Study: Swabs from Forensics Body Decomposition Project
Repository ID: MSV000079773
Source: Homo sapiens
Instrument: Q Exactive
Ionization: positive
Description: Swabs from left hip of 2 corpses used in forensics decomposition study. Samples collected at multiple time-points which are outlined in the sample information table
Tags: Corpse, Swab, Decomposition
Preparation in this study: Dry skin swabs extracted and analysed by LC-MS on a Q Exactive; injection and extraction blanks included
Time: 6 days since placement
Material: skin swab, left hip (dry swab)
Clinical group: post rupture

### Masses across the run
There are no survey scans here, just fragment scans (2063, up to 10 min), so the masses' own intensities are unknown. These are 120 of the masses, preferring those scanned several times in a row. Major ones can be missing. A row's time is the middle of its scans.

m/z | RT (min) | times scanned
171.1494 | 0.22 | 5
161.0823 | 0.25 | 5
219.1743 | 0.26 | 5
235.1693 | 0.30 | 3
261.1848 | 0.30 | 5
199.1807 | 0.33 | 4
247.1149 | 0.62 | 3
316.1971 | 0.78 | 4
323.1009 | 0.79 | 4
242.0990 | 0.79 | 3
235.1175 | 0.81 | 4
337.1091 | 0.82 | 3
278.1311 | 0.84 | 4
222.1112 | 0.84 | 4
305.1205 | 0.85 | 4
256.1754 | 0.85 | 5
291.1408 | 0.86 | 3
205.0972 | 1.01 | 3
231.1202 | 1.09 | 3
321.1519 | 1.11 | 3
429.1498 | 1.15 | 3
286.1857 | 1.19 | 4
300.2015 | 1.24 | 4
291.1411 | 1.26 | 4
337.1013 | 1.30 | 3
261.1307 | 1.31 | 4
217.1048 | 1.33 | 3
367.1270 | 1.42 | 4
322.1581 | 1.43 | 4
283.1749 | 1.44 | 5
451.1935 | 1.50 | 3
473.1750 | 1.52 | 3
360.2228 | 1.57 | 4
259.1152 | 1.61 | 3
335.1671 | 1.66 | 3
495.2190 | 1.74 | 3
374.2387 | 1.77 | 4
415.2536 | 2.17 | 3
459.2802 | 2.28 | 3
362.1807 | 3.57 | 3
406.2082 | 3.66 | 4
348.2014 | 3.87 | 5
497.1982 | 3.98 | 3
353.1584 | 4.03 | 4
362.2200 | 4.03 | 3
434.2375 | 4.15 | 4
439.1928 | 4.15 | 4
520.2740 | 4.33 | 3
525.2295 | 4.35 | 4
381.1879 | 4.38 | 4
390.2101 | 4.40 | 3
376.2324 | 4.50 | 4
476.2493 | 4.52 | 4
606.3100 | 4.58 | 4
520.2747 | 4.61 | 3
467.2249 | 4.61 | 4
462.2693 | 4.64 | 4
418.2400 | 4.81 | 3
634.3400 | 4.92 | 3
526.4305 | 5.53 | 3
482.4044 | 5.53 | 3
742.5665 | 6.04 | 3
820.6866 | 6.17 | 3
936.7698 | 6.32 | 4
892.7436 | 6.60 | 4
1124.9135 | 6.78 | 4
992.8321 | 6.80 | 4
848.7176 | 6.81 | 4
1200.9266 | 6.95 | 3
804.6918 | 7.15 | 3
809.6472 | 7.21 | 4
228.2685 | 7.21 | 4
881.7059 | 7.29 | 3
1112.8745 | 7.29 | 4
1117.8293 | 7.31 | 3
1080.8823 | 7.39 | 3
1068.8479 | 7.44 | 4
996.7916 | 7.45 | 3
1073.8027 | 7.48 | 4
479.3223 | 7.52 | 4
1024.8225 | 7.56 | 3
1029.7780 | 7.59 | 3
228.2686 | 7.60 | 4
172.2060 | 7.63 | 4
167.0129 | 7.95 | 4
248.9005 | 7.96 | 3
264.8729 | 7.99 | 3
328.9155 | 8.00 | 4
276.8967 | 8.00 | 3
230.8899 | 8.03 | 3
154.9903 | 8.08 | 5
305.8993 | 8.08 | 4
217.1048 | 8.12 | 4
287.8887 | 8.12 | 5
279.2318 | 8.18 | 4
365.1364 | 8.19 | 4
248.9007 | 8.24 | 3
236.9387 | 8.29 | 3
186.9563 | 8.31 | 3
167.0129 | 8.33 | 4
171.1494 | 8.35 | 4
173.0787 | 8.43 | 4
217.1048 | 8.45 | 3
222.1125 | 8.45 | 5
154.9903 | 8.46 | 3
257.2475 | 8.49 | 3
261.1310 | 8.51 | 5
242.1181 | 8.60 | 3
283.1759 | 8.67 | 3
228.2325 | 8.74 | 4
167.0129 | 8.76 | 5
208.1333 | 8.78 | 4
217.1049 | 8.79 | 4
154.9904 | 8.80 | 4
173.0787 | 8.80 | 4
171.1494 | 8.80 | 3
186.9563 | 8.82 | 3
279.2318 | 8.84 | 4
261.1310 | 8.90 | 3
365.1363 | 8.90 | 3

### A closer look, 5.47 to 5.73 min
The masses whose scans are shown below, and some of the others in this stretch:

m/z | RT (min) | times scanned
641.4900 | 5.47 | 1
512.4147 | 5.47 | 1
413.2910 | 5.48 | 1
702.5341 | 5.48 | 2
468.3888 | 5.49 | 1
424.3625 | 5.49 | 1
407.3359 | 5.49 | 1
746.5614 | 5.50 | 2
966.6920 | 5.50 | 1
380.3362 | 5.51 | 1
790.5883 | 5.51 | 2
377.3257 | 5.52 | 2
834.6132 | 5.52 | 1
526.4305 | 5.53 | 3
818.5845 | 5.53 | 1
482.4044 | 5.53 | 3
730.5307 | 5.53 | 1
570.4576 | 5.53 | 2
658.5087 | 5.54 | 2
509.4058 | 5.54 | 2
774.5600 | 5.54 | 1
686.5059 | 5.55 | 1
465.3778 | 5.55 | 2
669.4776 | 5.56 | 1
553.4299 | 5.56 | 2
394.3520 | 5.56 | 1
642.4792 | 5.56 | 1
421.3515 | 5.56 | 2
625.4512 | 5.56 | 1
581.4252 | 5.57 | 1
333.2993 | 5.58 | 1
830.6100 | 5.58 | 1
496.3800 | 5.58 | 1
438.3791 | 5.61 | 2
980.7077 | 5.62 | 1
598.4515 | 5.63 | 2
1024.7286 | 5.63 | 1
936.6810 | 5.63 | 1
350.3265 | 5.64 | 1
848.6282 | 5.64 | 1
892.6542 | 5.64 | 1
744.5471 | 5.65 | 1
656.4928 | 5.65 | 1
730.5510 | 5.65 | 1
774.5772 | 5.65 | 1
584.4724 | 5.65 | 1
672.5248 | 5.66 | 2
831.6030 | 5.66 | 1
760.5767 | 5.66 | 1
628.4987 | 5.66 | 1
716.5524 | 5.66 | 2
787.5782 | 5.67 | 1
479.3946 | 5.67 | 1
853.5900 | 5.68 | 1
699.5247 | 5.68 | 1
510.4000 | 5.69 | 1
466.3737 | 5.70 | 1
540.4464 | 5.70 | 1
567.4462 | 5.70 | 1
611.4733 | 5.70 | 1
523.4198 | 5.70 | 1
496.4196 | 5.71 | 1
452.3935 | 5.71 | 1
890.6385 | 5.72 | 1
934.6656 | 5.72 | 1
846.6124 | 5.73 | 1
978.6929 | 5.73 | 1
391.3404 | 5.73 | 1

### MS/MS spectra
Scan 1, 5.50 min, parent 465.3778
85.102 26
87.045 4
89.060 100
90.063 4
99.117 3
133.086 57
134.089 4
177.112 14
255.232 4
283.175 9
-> Ion C25H53O7+, likely [M+H]+ of C25H52O7; structure open. Confidence 0.99. Likely class: Organooxygen compounds.
Annotated peaks: 85.102 = C6H13+; 255.232 = C16H31O2+; 283.175 = C12H27O7+ (loss of C13H26)

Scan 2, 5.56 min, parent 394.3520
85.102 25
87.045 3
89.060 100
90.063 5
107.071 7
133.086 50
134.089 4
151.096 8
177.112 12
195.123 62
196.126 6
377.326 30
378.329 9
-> Losses from the precursor: NH3 to 377.326. By mass alone: 89.060 C4H9O2+, 85.102 C6H13+. Possible markers: 89.060 (polyethylene glycol unit).

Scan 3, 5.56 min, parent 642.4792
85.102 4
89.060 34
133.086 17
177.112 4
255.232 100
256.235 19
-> [M+NH4]+ of C32H64O11; a weak lead is CCCCCCCCCCCCCC(=O)OCCOCCOCCOCCOCCOCCOCCOCCOCCO or something close to it. Confidence 0.62. Likely class: Fatty Acyls. A better scan would help confirm this.
Annotated peaks: 89.060 = C4H9O2+; 255.232 = C16H31O2+

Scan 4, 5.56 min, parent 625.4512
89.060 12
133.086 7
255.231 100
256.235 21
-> Elutes with scan 3, and together they fit one molecule, C32H64O11, as [M+NH4]+ there and [M+H]+ here. [M+H]+ of C32H64O11; probably CCCCCCCCCCCCCC(=O)OCCOCCOCCOCCOCCOCCOCCOCCOCCO or a near isomer. Confidence 0.72.
Annotated peaks: 89.060 = C4H9O2+; 255.231 = C16H31O2+

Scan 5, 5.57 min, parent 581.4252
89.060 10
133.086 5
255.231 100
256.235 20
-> [M+H]+ of C30H60O10; a weak lead is CCCCCCCCCCCCCC(=O)OCCOCCOCCOCCOCCOCCOCCOCCO or something close to it. Confidence 0.68. Likely class: Fatty Acyls.
Annotated peaks: 89.060 = C4H9O2+; 255.231 = C16H31O2+

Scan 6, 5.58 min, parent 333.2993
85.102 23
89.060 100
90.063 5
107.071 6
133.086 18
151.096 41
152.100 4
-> Ion formula C19H41O4+; adduct and structure open. Confidence 1.00.
Annotated peaks: 85.102 = C6H13+; 107.071 = C4H11O3+; 151.096 = C6H15O4+ (loss of C13H26)

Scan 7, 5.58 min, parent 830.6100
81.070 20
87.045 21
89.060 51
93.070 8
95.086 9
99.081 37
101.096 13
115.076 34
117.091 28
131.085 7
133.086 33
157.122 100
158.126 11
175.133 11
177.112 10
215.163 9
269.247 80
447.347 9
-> Ion formula probably C42H88NO14+. Confidence 0.63.
Annotated peaks: 81.070 = C6H9+; 87.045 = C4H7O2+; 89.060 = C4H9O2+; 93.070 = C7H9+; 95.086 = C7H11+; 99.081 = C6H11O+; 101.096 = C6H13O+; 115.076 = C6H11O2+; 117.091 = C6H13O2+; 131.085 = C10H11+; 157.122 = C9H17O2+; 175.133 = C9H19O3+; 215.163 = C12H23O3+; 269.247 = C17H33O2+; 447.347 = C28H47O4+
Chance of each structure for C42H84O14 [M+NH4]+: C=CCOCC(C)OCC(C)OCC(C)OCC(C)OCC(C)OCC(C)OCC(C)OCC(C)OCC(C)OCC(C)OCC(C)OCC(C)OCC(C)O (in silico) 0.15; other 0.85

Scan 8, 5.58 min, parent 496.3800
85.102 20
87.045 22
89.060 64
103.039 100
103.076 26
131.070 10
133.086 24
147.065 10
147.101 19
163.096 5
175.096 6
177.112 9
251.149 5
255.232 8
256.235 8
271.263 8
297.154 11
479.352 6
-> Ion C25H54NO8+, likely [M+NH4]+ of C25H50O8; structure open. Confidence 0.84. Likely class: Carboxylic acids and derivatives. A better scan would help confirm this.
Annotated peaks: 85.102 = C6H13+; 87.045 = C4H7O2+; 89.060 = C4H9O2+; 103.039 = C4H7O3+; 103.076 = C5H11O2+; 131.070 = C6H11O3+; 147.065 = C6H11O4+; 147.101 = C7H15O3+; 163.096 = C7H15O4+; 175.096 = C8H15O4+; 251.149 = C11H23O6+; 255.232 = C16H31O2+; 271.263 = C17H35O2+; 297.154 = C12H25O8+ (loss of C13H29N)
Chance of each structure for C25H50O8 [M+NH4]+: CCCCCCCCCCCCCOCCOCCOCCOCCOCCOCC(=O)O 0.47; other 0.53

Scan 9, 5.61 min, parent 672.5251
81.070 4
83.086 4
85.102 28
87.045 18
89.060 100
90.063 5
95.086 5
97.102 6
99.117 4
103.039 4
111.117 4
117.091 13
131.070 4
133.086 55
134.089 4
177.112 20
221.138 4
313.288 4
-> Ion C34H74NO11+, likely [M+NH4]+ of C34H70O11; structure open. Confidence 0.98. Likely class: Organooxygen compounds.
Annotated peaks: 81.070 = C6H9+; 83.086 = C6H11+; 85.102 = C6H13+; 87.045 = C4H7O2+; 89.060 = C4H9O2+; 95.086 = C7H11+; 97.102 = C7H13+; 103.039 = C4H7O3+; 111.117 = C8H15+; 117.091 = C6H13O2+; 131.070 = C6H11O3+; 221.138 = C10H21O5+
Chance of each structure for C34H70O11 [M+NH4]+: CCCCCCCCCCCCCCOCCOCCOCCOCCOCCOCCOCCOCCOCCOCCO 0.50; other 0.50

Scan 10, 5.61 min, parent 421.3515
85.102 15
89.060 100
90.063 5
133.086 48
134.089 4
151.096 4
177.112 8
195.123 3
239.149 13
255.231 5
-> Ion C23H49O6+, likely [M+H]+ of C23H48O6; structure open. Confidence 0.93. Likely class: Organooxygen compounds.
Annotated peaks: 85.102 = C6H13+; 239.149 = C10H23O6+ (loss of C13H26)
Chance of each structure for C23H48O6 [M+H]+: 2-[2-[2-[2-(2-tridecoxyethoxy)ethoxy]ethoxy]ethoxy]ethanol, CCCCCCCCCCCCCOCCOCCOCCOCCOCCO 0.46; CC(C)CC(C)CC(C)CC(C)COCCOCCOCCOCCOCCO 0.04; CC(C)CC(C)CCCC(C)CCOCCOCCOCCOCCOCCO 0.03; other 0.47

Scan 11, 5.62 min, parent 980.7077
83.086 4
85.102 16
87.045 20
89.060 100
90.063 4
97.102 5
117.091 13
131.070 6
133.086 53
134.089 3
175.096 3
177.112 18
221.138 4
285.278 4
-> [M+NH4]+ of C48H98O18; a weak lead is CCCCCCCCCCCCCCOCCOCCOCCOCCOCCOCCOCCOCCOCCOCCOCCOCCOCCOCCOCCOCCOCCO or something close to it. Confidence 0.51.
Annotated peaks: 85.102 = C6H13+; 87.045 = C4H7O2+; 89.060 = C4H9O2+; 97.102 = C7H13+; 117.091 = C6H13O2+; 131.070 = C6H11O3+; 285.278 = C18H37O2+
Chance of each structure for C48H98O18 [M+NH4]+: CCCCCCCCCCCCCCOCCOCCOCCOCCOCCOCCOCCOCCOCCOCCOCCOCCOCCOCCOCCOCCOCCO 0.30; other 0.70

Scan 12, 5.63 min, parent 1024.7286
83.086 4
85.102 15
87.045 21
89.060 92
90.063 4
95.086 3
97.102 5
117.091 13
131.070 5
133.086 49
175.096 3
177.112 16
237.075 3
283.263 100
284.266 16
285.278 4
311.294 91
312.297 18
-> Ion C50H106NO19+, likely [M+NH4]+ of C50H102O19; structure open. A better scan would help confirm this. Confidence 0.74.
Annotated peaks: 83.086 = C6H11+; 85.102 = C6H13+; 87.045 = C4H7O2+; 89.060 = C4H9O2+; 97.102 = C7H13+; 117.091 = C6H13O2+; 131.070 = C6H11O3+; 283.263 = C18H35O2+; 311.294 = C20H39O2+
Chance of each structure for C50H102O19 [M+NH4]+: CCCCCCCCCCCCCCOCCOCCOCCOCCOCCOCCOCCOCCOCCOCCOCCOCCOCCOCCOCCOCCOCCOCCO 0.24; other 0.76

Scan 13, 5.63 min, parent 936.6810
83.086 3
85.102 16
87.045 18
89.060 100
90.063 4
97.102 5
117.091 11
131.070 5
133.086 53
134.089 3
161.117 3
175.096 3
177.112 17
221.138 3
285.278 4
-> [M+NH4]+ of C46H94O17; a weak lead is CCCCCCCCCCCCCCOCCOCCOCCOCCOCCOCCOCCOCCOCCOCCOCCOCCOCCOCCOCCOCCO or something close to it. Confidence 0.52. Likely class: Organooxygen compounds.
Annotated peaks: 85.102 = C6H13+; 87.045 = C4H7O2+; 89.060 = C4H9O2+; 97.102 = C7H13+; 117.091 = C6H13O2+; 131.070 = C6H11O3+
Chance of each structure for C46H94O17 [M+NH4]+: CCCCCCCCCCCCCCOCCOCCOCCOCCOCCOCCOCCOCCOCCOCCOCCOCCOCCOCCOCCOCCO 0.41; other 0.59

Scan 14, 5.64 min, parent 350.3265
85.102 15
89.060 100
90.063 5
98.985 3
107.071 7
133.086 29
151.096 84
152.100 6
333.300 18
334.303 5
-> [M+NH4]+ of C19H40O4; a weak lead is 2-[2-(2-tridecoxyethoxy)ethoxy]ethanol, CCCCCCCCCCCCCOCCOCCOCCO or something close to it. Confidence 0.58. Likely class: Organooxygen compounds.
Annotated peaks: 85.102 = C6H13+; 107.071 = C4H11O3+; 151.096 = C6H15O4+ (loss of C13H29N); 333.300 = C19H41O4+ (loss of NH3)

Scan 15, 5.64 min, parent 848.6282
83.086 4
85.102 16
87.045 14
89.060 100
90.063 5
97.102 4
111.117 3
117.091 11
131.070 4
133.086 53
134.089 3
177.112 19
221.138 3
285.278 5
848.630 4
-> Ion C42H90NO15+, likely [M+NH4]+ of C42H86O15; structure open. Confidence 0.78. Likely class: Organooxygen compounds.
Annotated peaks: 85.102 = C6H13+; 87.045 = C4H7O2+; 89.060 = C4H9O2+; 97.102 = C7H13+; 117.091 = C6H13O2+; 131.070 = C6H11O3+; 285.278 = C18H37O2+; 848.630 = precursor
Chance of each structure for C42H86O15 [M+NH4]+: CCCCCCCCCCCCCCOCCOCCOCCOCCOCCOCCOCCOCCOCCOCCOCCOCCOCCOCCO 0.47; other 0.53

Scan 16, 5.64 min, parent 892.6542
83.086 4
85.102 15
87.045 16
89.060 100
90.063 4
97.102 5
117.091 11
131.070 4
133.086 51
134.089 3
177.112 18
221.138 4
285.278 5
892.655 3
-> [M+NH4]+ of C44H90O16; a weak lead is CCCCCCCCCCCCCCOCCOCCOCCOCCOCCOCCOCCOCCOCCOCCOCCOCCOCCOCCOCCO or something close to it. Confidence 0.52.
Annotated peaks: 85.102 = C6H13+; 87.045 = C4H7O2+; 89.060 = C4H9O2+; 97.102 = C7H13+; 117.091 = C6H13O2+; 131.070 = C6H11O3+; 285.278 = C18H37O2+; 892.655 = precursor
Chance of each structure for C44H90O16 [M+NH4]+: CCCCCCCCCCCCCCOCCOCCOCCOCCOCCOCCOCCOCCOCCOCCOCCOCCOCCOCCOCCO 0.33; other 0.67

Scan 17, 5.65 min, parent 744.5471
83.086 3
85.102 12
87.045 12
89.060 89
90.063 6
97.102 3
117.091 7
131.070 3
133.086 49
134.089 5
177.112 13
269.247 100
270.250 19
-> Ion C37H78NO13+, likely [M+NH4]+ of C37H74O13; structure open. Confidence 0.88.
Annotated peaks: 85.102 = C6H13+; 87.045 = C4H7O2+; 89.060 = C4H9O2+; 117.091 = C6H13O2+; 269.247 = C17H33O2+
Chance of each structure for C37H74O13 [M+NH4]+: CCCCCCCCCCCCCCC(=O)OCCOCCOCCOCCOCCOCCOCCOCCOCCOCCOCCO (in silico) 0.19; other 0.81

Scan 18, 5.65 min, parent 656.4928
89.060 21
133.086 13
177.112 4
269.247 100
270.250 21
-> Ion C33H70NO11+, likely [M+NH4]+ of C33H66O11; structure open. Confidence 0.91. Likely class: Fatty Acyls.
Annotated peaks: 89.060 = C4H9O2+; 269.247 = C17H33O2+
Chance of each structure for C33H66O11 [M+NH4]+: CCCCCCCCCCCCCCC(=O)OCCOCCOCCOCCOCCOCCOCCOCCOCCO (in silico) 0.16; CC(C)CCCCCCCCCCCC(=O)OCCOCCOCCOCCOCCOCCOCCOCCOCCO (in silico) 0.03; other 0.81

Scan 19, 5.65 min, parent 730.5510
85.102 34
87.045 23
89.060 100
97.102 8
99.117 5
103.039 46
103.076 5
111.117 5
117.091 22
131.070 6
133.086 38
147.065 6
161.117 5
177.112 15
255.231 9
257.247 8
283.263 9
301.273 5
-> By mass alone: 111.117 C8H15+, 97.102 C7H13+, 89.060 C4H9O2+, 87.045 C4H7O2+, 85.102 C6H13+. Possible markers: 89.060 (polyethylene glycol unit).

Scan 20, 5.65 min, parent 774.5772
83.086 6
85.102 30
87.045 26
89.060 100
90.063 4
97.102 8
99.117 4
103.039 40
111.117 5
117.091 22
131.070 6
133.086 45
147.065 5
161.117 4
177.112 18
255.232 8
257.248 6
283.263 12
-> By mass alone: 111.117 C8H15+, 97.102 C7H13+, 89.060 C4H9O2+, 87.045 C4H7O2+, 85.102 C6H13+, 83.086 C6H11+. Possible markers: 89.060 (polyethylene glycol unit).

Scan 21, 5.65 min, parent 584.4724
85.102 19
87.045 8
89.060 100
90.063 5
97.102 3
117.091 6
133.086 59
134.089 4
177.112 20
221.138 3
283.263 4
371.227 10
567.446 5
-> [M+NH4]+ of C30H62O9; a weak lead is CCCCCCCCCCCCCCOCCOCCOCCOCCOCCOCCOCCOCCO or something close to it. Confidence 0.65. Likely class: Organooxygen compounds.
Annotated peaks: 85.102 = C6H13+; 87.045 = C4H7O2+; 89.060 = C4H9O2+; 117.091 = C6H13O2+; 371.227 = C16H35O9+; 567.446 = C30H63O9+ (loss of NH3)

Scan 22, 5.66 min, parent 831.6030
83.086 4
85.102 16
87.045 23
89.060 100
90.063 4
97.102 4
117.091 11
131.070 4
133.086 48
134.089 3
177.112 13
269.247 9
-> Elutes with scan 15, and the two masses fit one molecule, C42H86O15, as [M+NH4]+ there and [M+H]+ here. So this ion is probably C42H87O15+.
Annotated peaks: 85.102 = C6H13+; 87.045 = C4H7O2+; 89.060 = C4H9O2+; 97.102 = C7H13+; 117.091 = C6H13O2+; 269.247 = C17H33O2+

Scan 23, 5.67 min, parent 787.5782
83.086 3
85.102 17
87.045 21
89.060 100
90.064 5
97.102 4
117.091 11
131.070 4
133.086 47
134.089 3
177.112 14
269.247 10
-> [M+H]+ of C40H82O14; a weak lead is CCCCCCCCCCCCCCOCCOCCOCCOCCOCCOCCOCCOCCOCCOCCOCCOCCOCCO or something close to it. Confidence 0.63. Likely class: Organooxygen compounds.
Annotated peaks: 85.102 = C6H13+; 87.045 = C4H7O2+; 89.060 = C4H9O2+; 97.102 = C7H13+; 117.091 = C6H13O2+; 269.247 = C17H33O2+

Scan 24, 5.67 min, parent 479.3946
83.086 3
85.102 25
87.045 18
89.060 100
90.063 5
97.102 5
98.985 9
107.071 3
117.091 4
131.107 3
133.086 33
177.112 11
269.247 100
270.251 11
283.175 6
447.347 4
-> [M+H]+ of C26H54O7; a weak lead is 3,6,9,12,15,18-Hexaoxadotriacontan-1-ol, CCCCCCCCCCCCCCOCCOCCOCCOCCOCCOCCO or something close to it. Confidence 0.53. Likely class: Organooxygen compounds.
Annotated peaks: 85.102 = C6H13+; 87.045 = C4H7O2+; 97.102 = C7H13+; 283.175 = C12H27O7+ (loss of C14H28)

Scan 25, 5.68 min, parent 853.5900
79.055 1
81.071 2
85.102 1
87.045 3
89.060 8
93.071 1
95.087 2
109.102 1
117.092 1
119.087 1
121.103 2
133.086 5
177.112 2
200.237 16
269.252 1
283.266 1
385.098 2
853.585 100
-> Elutes with scan 15, and together they fit one molecule, C42H86O15, as [M+NH4]+ there and [M+Na]+ here. That would make the ion C42H86NaO15+.
Annotated peaks: 79.055 = C6H7+; 81.071 = C6H9+; 85.102 = C6H13+; 87.045 = C4H7O2+; 89.060 = C4H9O2+; 93.071 = C7H9+; 95.087 = C7H11+; 109.102 = C8H13+; 117.092 = C6H13O2+; 119.087 = C9H11+; 121.103 = C9H13+; 283.266 = C18H35O2+; 853.585 = precursor

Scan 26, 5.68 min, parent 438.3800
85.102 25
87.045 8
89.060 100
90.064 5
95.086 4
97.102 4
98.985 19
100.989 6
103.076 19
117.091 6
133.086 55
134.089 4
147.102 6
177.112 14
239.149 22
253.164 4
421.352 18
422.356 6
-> Appears at about the same time as scan 10, and the two masses fit one molecule, C23H48O6, as [M+H]+ there and [M+NH4]+ here. That would make the ion C23H52NO6+.
Annotated peaks: 85.102 = C6H13+; 87.045 = C4H7O2+; 103.076 = C5H11O2+; 117.091 = C6H13O2+; 147.102 = C7H15O3+; 239.149 = C10H23O6+ (loss of C13H29N); 253.164 = C11H25O6+ (loss of C12H27N); 421.352 = C23H49O6+ (loss of NH3)

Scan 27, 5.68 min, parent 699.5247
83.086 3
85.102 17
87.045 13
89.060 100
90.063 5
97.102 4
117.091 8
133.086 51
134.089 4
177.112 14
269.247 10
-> Ion formula probably C36H75O12+. Confidence 0.72.
Annotated peaks: 85.102 = C6H13+; 87.045 = C4H7O2+; 89.060 = C4H9O2+; 97.102 = C7H13+; 117.091 = C6H13O2+; 269.247 = C17H33O2+

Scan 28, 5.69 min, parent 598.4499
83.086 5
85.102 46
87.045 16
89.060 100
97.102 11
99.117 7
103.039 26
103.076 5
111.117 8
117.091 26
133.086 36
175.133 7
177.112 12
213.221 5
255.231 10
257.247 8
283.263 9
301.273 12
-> Appears at about the same time as scan 5, and the two masses fit one molecule, C30H60O10, as [M+H]+ there and [M+NH4]+ here. Without that clue: [M+NH4]+ of C30H60O10; a weak lead is CCCCCCCCCCCCCCOCCOCCOCCOCCOCCOCCOCCOCC(=O)O or something close to it. Confidence 0.59.
Annotated peaks: 83.086 = C6H11+; 85.102 = C6H13+; 87.045 = C4H7O2+; 89.060 = C4H9O2+; 97.102 = C7H13+; 99.117 = C7H15+; 103.039 = C4H7O3+; 103.076 = C5H11O2+; 111.117 = C8H15+; 117.091 = C6H13O2+; 175.133 = C9H19O3+; 213.221 = C14H29O+; 255.231 = C16H31O2+; 257.247 = C16H33O2+; 283.263 = C18H35O2+; 301.273 = C18H37O3+

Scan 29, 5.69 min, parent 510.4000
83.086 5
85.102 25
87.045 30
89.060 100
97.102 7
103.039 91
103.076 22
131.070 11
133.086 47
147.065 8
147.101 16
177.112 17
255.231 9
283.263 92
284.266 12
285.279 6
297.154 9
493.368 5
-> Ion C26H56NO8+, likely [M+NH4]+ of C26H52O8; structure open. Confidence 0.93.
Annotated peaks: 83.086 = C6H11+; 85.102 = C6H13+; 87.045 = C4H7O2+; 89.060 = C4H9O2+; 97.102 = C7H13+; 103.039 = C4H7O3+; 103.076 = C5H11O2+; 131.070 = C6H11O3+; 147.065 = C6H11O4+; 147.101 = C7H15O3+; 255.231 = C16H31O2+; 285.279 = C18H37O2+; 297.154 = C12H25O8+
Chance of each structure for C26H52O8 [M+NH4]+: CCCCCCCCCCCCCCOCCOCCOCCOCCOCCOCC(=O)O 0.13; other 0.87

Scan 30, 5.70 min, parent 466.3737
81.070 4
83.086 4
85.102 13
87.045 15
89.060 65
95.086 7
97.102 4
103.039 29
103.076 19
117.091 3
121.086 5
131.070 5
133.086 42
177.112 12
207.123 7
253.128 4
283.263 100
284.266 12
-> Ion formula probably C24H52NO7+. Confidence 0.52.
Annotated peaks: 81.070 = C6H9+; 83.086 = C6H11+; 85.102 = C6H13+; 87.045 = C4H7O2+; 95.086 = C7H11+; 103.039 = C4H7O3+; 103.076 = C5H11O2+; 121.086 = C5H13O3+; 131.070 = C6H11O3+; 207.123 = C9H19O5+; 253.128 = C10H21O7+
Chance of each structure for C24H48O7 [M+NH4]+: CCCCCCCCCCCCCCOCCOCCOCCOCCOCC(=O)O 0.31; other 0.69

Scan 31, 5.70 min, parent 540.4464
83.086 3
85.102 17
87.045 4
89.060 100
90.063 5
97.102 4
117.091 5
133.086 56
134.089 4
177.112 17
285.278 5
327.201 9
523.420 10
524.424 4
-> [M+NH4]+ of C28H58O8; a weak lead is CCCCCCCCCCCCCCOCCOCCOCCOCCOCCOCCOCCO or something close to it. Confidence 0.53.
Annotated peaks: 85.102 = C6H13+; 97.102 = C7H13+; 117.091 = C6H13O2+; 285.278 = C18H37O2+; 327.201 = C14H31O8+; 523.420 = C28H59O8+ (loss of NH3)

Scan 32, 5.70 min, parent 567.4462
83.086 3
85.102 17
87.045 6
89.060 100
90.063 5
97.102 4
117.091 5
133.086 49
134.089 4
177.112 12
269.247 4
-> Comes out with scan 21, and the two masses fit one molecule, C30H62O9, as [M+NH4]+ there and [M+H]+ here. [M+H]+ of C30H62O9; a weak lead is CCCCCCCCCCCCCCOCCOCCOCCOCCOCCOCCOCCOCCO or something close to it. Confidence 0.50.
Annotated peaks: 85.102 = C6H13+; 87.045 = C4H7O2+; 89.060 = C4H9O2+; 97.102 = C7H13+; 117.091 = C6H13O2+; 269.247 = C17H33O2+

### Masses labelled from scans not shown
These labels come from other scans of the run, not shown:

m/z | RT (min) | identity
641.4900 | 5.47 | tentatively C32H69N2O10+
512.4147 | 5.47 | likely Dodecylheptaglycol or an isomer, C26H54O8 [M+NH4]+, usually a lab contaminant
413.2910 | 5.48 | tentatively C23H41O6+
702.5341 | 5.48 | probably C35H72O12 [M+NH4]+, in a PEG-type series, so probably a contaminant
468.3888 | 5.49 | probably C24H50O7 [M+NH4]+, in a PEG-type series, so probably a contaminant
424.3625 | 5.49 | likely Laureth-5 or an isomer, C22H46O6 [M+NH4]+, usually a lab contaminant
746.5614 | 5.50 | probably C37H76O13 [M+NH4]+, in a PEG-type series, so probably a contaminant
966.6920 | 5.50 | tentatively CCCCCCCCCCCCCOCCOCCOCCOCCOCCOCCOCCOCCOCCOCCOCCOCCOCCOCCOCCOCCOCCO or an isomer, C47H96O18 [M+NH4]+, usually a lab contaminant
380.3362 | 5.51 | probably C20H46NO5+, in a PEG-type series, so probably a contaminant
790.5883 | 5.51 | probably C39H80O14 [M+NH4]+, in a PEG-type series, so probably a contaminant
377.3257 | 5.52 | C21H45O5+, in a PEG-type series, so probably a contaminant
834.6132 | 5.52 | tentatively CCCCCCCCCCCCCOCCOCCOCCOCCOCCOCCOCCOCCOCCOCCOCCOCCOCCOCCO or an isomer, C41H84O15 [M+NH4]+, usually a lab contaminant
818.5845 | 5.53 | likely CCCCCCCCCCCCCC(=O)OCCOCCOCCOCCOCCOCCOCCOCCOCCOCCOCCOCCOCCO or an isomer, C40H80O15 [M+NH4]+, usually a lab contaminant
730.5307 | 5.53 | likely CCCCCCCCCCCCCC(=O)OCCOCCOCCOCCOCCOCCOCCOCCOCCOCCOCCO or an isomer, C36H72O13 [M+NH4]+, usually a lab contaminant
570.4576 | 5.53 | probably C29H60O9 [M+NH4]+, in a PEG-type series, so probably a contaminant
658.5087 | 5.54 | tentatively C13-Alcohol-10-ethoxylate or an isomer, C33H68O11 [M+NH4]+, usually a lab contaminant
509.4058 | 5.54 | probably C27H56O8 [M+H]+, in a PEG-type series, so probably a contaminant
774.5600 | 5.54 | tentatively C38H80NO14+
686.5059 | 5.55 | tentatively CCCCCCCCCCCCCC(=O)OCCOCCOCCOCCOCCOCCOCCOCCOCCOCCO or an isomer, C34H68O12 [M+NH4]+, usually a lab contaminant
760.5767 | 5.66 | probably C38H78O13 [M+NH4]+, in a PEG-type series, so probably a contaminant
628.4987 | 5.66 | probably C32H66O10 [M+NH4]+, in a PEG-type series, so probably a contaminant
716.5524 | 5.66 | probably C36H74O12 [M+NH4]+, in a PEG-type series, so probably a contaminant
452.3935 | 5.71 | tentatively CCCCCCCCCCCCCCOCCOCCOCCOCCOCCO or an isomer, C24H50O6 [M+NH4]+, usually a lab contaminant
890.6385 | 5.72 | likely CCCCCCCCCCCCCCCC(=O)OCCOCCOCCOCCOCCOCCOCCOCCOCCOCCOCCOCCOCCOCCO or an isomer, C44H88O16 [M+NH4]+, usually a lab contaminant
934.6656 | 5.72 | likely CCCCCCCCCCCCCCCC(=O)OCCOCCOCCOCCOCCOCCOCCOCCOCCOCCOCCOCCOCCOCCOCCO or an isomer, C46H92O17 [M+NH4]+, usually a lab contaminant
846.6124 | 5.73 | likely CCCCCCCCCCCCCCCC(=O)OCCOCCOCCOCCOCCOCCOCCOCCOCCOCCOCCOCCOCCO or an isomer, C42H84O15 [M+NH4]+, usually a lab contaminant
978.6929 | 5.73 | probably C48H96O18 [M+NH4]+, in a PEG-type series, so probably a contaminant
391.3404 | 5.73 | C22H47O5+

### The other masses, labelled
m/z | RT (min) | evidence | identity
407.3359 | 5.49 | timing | probably [M+H]+ of the molecule that gives 424.3625 (likely Laureth-5 or an isomer), usually a lab contaminant
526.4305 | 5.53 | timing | probably [M+NH4]+ of the molecule that gives 509.4058 (C27H56O8), in a PEG-type series, so probably a contaminant
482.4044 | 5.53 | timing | probably [M+NH4]+ of the molecule that gives 465.3778 (C25H52O7), in a PEG-type series, so probably a contaminant
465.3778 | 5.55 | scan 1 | probably C25H52O7 [M+H]+, in a PEG-type series, so probably a contaminant
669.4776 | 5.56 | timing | probably [M+H]+ of the molecule that gives 686.5059 (C34H68O12), usually a lab contaminant
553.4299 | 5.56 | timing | probably [M+H]+ of the molecule that gives 570.4576 (C29H60O9), in a PEG-type series, so probably a contaminant
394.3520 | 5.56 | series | probably a PEG-type polymer or detergent, one of a series with steps of C2H4O
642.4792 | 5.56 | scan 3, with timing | probably [M+NH4]+ of the molecule that gives 625.4512 (C32H64O11), usually a lab contaminant
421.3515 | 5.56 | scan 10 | probably C23H48O6 [M+H]+, in a PEG-type series, so probably a contaminant
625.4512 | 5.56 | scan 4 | likely CCCCCCCCCCCCCC(=O)OCCOCCOCCOCCOCCOCCOCCOCCOCCO or an isomer, C32H64O11 [M+H]+, usually a lab contaminant
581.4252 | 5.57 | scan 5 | tentatively CCCCCCCCCCCCCC(=O)OCCOCCOCCOCCOCCOCCOCCOCCO or an isomer, C30H60O10 [M+H]+, usually a lab contaminant
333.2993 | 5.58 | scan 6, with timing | probably [M+H]+ of the molecule that gives 350.3265 (tentatively 2-[2-(2-tridecoxyethoxy)ethoxy]ethanol or an isomer), usually a lab contaminant
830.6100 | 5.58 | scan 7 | tentatively C42H88NO14+
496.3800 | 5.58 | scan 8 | probably C25H50O8 [M+NH4]+
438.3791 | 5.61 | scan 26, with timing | probably [M+NH4]+ of the molecule that gives 421.3515 (C23H48O6), in a PEG-type series, so probably a contaminant
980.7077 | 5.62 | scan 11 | tentatively CCCCCCCCCCCCCCOCCOCCOCCOCCOCCOCCOCCOCCOCCOCCOCCOCCOCCOCCOCCOCCOCCO or an isomer, C48H98O18 [M+NH4]+, usually a lab contaminant
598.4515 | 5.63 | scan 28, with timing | tentatively CCCCCCCCCCCCCCOCCOCCOCCOCCOCCOCCOCCOCC(=O)O or an isomer, C30H60O10 [M+NH4]+, usually a lab contaminant, though it may just be [M+NH4]+ of the molecule that gives 581.4252 (tentatively CCCCCCCCCCCCCC(=O)OCCOCCOCCOCCOCCOCCOCCOCCO or an isomer), usually a lab contaminant
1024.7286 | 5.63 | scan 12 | probably C50H102O19 [M+NH4]+, in a PEG-type series, so probably a contaminant
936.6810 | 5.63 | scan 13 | tentatively CCCCCCCCCCCCCCOCCOCCOCCOCCOCCOCCOCCOCCOCCOCCOCCOCCOCCOCCOCCOCCO or an isomer, C46H94O17 [M+NH4]+, usually a lab contaminant
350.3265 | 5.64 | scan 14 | tentatively 2-[2-(2-tridecoxyethoxy)ethoxy]ethanol or an isomer, C19H40O4 [M+NH4]+, usually a lab contaminant
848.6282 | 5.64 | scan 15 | probably C42H86O15 [M+NH4]+, in a PEG-type series, so probably a contaminant
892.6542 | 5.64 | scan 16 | tentatively CCCCCCCCCCCCCCOCCOCCOCCOCCOCCOCCOCCOCCOCCOCCOCCOCCOCCOCCOCCO or an isomer, C44H90O16 [M+NH4]+, usually a lab contaminant
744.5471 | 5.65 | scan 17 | probably C37H74O13 [M+NH4]+
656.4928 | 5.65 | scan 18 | probably C33H66O11 [M+NH4]+
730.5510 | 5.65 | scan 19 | no label
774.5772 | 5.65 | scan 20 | no label
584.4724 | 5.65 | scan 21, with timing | probably [M+NH4]+ of the molecule that gives 567.4462 (tentatively CCCCCCCCCCCCCCOCCOCCOCCOCCOCCOCCOCCOCCO or an isomer), usually a lab contaminant
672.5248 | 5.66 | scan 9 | probably C34H70O11 [M+NH4]+, in a PEG-type series, so probably a contaminant
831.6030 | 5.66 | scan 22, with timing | probably [M+H]+ of the molecule that gives 848.6282 (C42H86O15), in a PEG-type series, so probably a contaminant
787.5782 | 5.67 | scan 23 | tentatively CCCCCCCCCCCCCCOCCOCCOCCOCCOCCOCCOCCOCCOCCOCCOCCOCCOCCO or an isomer, C40H82O14 [M+H]+, usually a lab contaminant
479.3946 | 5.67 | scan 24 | tentatively 3,6,9,12,15,18-Hexaoxadotriacontan-1-ol or an isomer, C26H54O7 [M+H]+, usually a lab contaminant
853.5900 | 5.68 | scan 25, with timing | probably [M+Na]+ of the molecule that gives 848.6282 (C42H86O15), in a PEG-type series, so probably a contaminant
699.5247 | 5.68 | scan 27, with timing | probably [M+H]+ of the molecule that gives 716.5524 (C36H74O12), in a PEG-type series, so probably a contaminant
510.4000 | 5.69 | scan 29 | probably C26H52O8 [M+NH4]+
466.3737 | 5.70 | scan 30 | tentatively C24H52NO7+
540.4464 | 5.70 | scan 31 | tentatively CCCCCCCCCCCCCCOCCOCCOCCOCCOCCOCCOCCO or an isomer, C28H58O8 [M+NH4]+, usually a lab contaminant
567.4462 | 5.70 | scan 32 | tentatively CCCCCCCCCCCCCCOCCOCCOCCOCCOCCOCCOCCOCCO or an isomer, C30H62O9 [M+H]+, usually a lab contaminant
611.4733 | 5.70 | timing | probably [M+H]+ of the molecule that gives 628.4987 (C32H66O10), in a PEG-type series, so probably a contaminant
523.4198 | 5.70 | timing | probably [M+H]+ of the molecule that gives 540.4464 (tentatively CCCCCCCCCCCCCCOCCOCCOCCOCCOCCOCCOCCO or an isomer), usually a lab contaminant
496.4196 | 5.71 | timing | probably [M+NH4]+ of the molecule that gives 479.3946 (tentatively 3,6,9,12,15,18-Hexaoxadotriacontan-1-ol or an isomer), usually a lab contaminant

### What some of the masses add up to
- At 5.49 min, 2 masses probably come from one molecule, likely Laureth-5 or an isomer (C22H46O6), usually a lab contaminant: 424.3625 [M+NH4]+ and 407.3359 [M+H]+.
- At 5.53 min, 2 masses probably come from one molecule, C29H60O9, in a PEG-type series, so probably a contaminant: 570.4576 [M+NH4]+ and 553.4299 [M+H]+.
- At 5.54 min, 2 masses probably come from one molecule, C27H56O8, in a PEG-type series, so probably a contaminant: 509.4058 [M+H]+ and 526.4305 [M+NH4]+.
- At 5.55 min, 2 masses probably come from one molecule, tentatively CCCCCCCCCCCCCC(=O)OCCOCCOCCOCCOCCOCCOCCOCCOCCOCCO or an isomer (C34H68O12), usually a lab contaminant: 686.5059 [M+NH4]+ and 669.4776 [M+H]+.
- At 5.55 min, 2 masses probably come from one molecule, C25H52O7, in a PEG-type series, so probably a contaminant: 465.3778 [M+H]+ and 482.4044 [M+NH4]+.
- At 5.56 min, 2 masses probably come from one molecule, C23H48O6, in a PEG-type series, so probably a contaminant: 421.3515 [M+H]+ and 438.3791 [M+NH4]+.
- At 5.56 min, 2 masses probably come from one molecule, likely CCCCCCCCCCCCCC(=O)OCCOCCOCCOCCOCCOCCOCCOCCOCCO or an isomer (C32H64O11), usually a lab contaminant: 625.4512 [M+H]+ and 642.4792 [M+NH4]+.
- At 5.64 min, 2 masses probably come from one molecule, tentatively 2-[2-(2-tridecoxyethoxy)ethoxy]ethanol or an isomer (C19H40O4), usually a lab contaminant: 350.3265 [M+NH4]+ and 333.2993 [M+H]+.
- At 5.64 min, 3 masses probably come from one molecule, C42H86O15, in a PEG-type series, so probably a contaminant: 848.6282 [M+NH4]+, 831.6030 [M+H]+ and 853.5900 [M+Na]+.
- At 5.66 min, 2 masses probably come from one molecule, C32H66O10, in a PEG-type series, so probably a contaminant: 628.4987 [M+NH4]+ and 611.4733 [M+H]+.
- At 5.66 min, 2 masses probably come from one molecule, C36H74O12, in a PEG-type series, so probably a contaminant: 716.5524 [M+NH4]+ and 699.5247 [M+H]+.
- At 5.67 min, 2 masses probably come from one molecule, tentatively 3,6,9,12,15,18-Hexaoxadotriacontan-1-ol or an isomer (C26H54O7), usually a lab contaminant: 479.3946 [M+H]+ and 496.4196 [M+NH4]+.
- At 5.70 min, 2 masses probably come from one molecule, tentatively CCCCCCCCCCCCCCOCCOCCOCCOCCOCCOCCOCCO or an isomer (C28H58O8), usually a lab contaminant: 540.4464 [M+NH4]+ and 523.4198 [M+H]+.
- At 5.70 min, 2 masses probably come from one molecule, tentatively CCCCCCCCCCCCCCOCCOCCOCCOCCOCCOCCOCCOCCO or an isomer (C30H62O9), usually a lab contaminant: 567.4462 [M+H]+ and 584.4724 [M+NH4]+.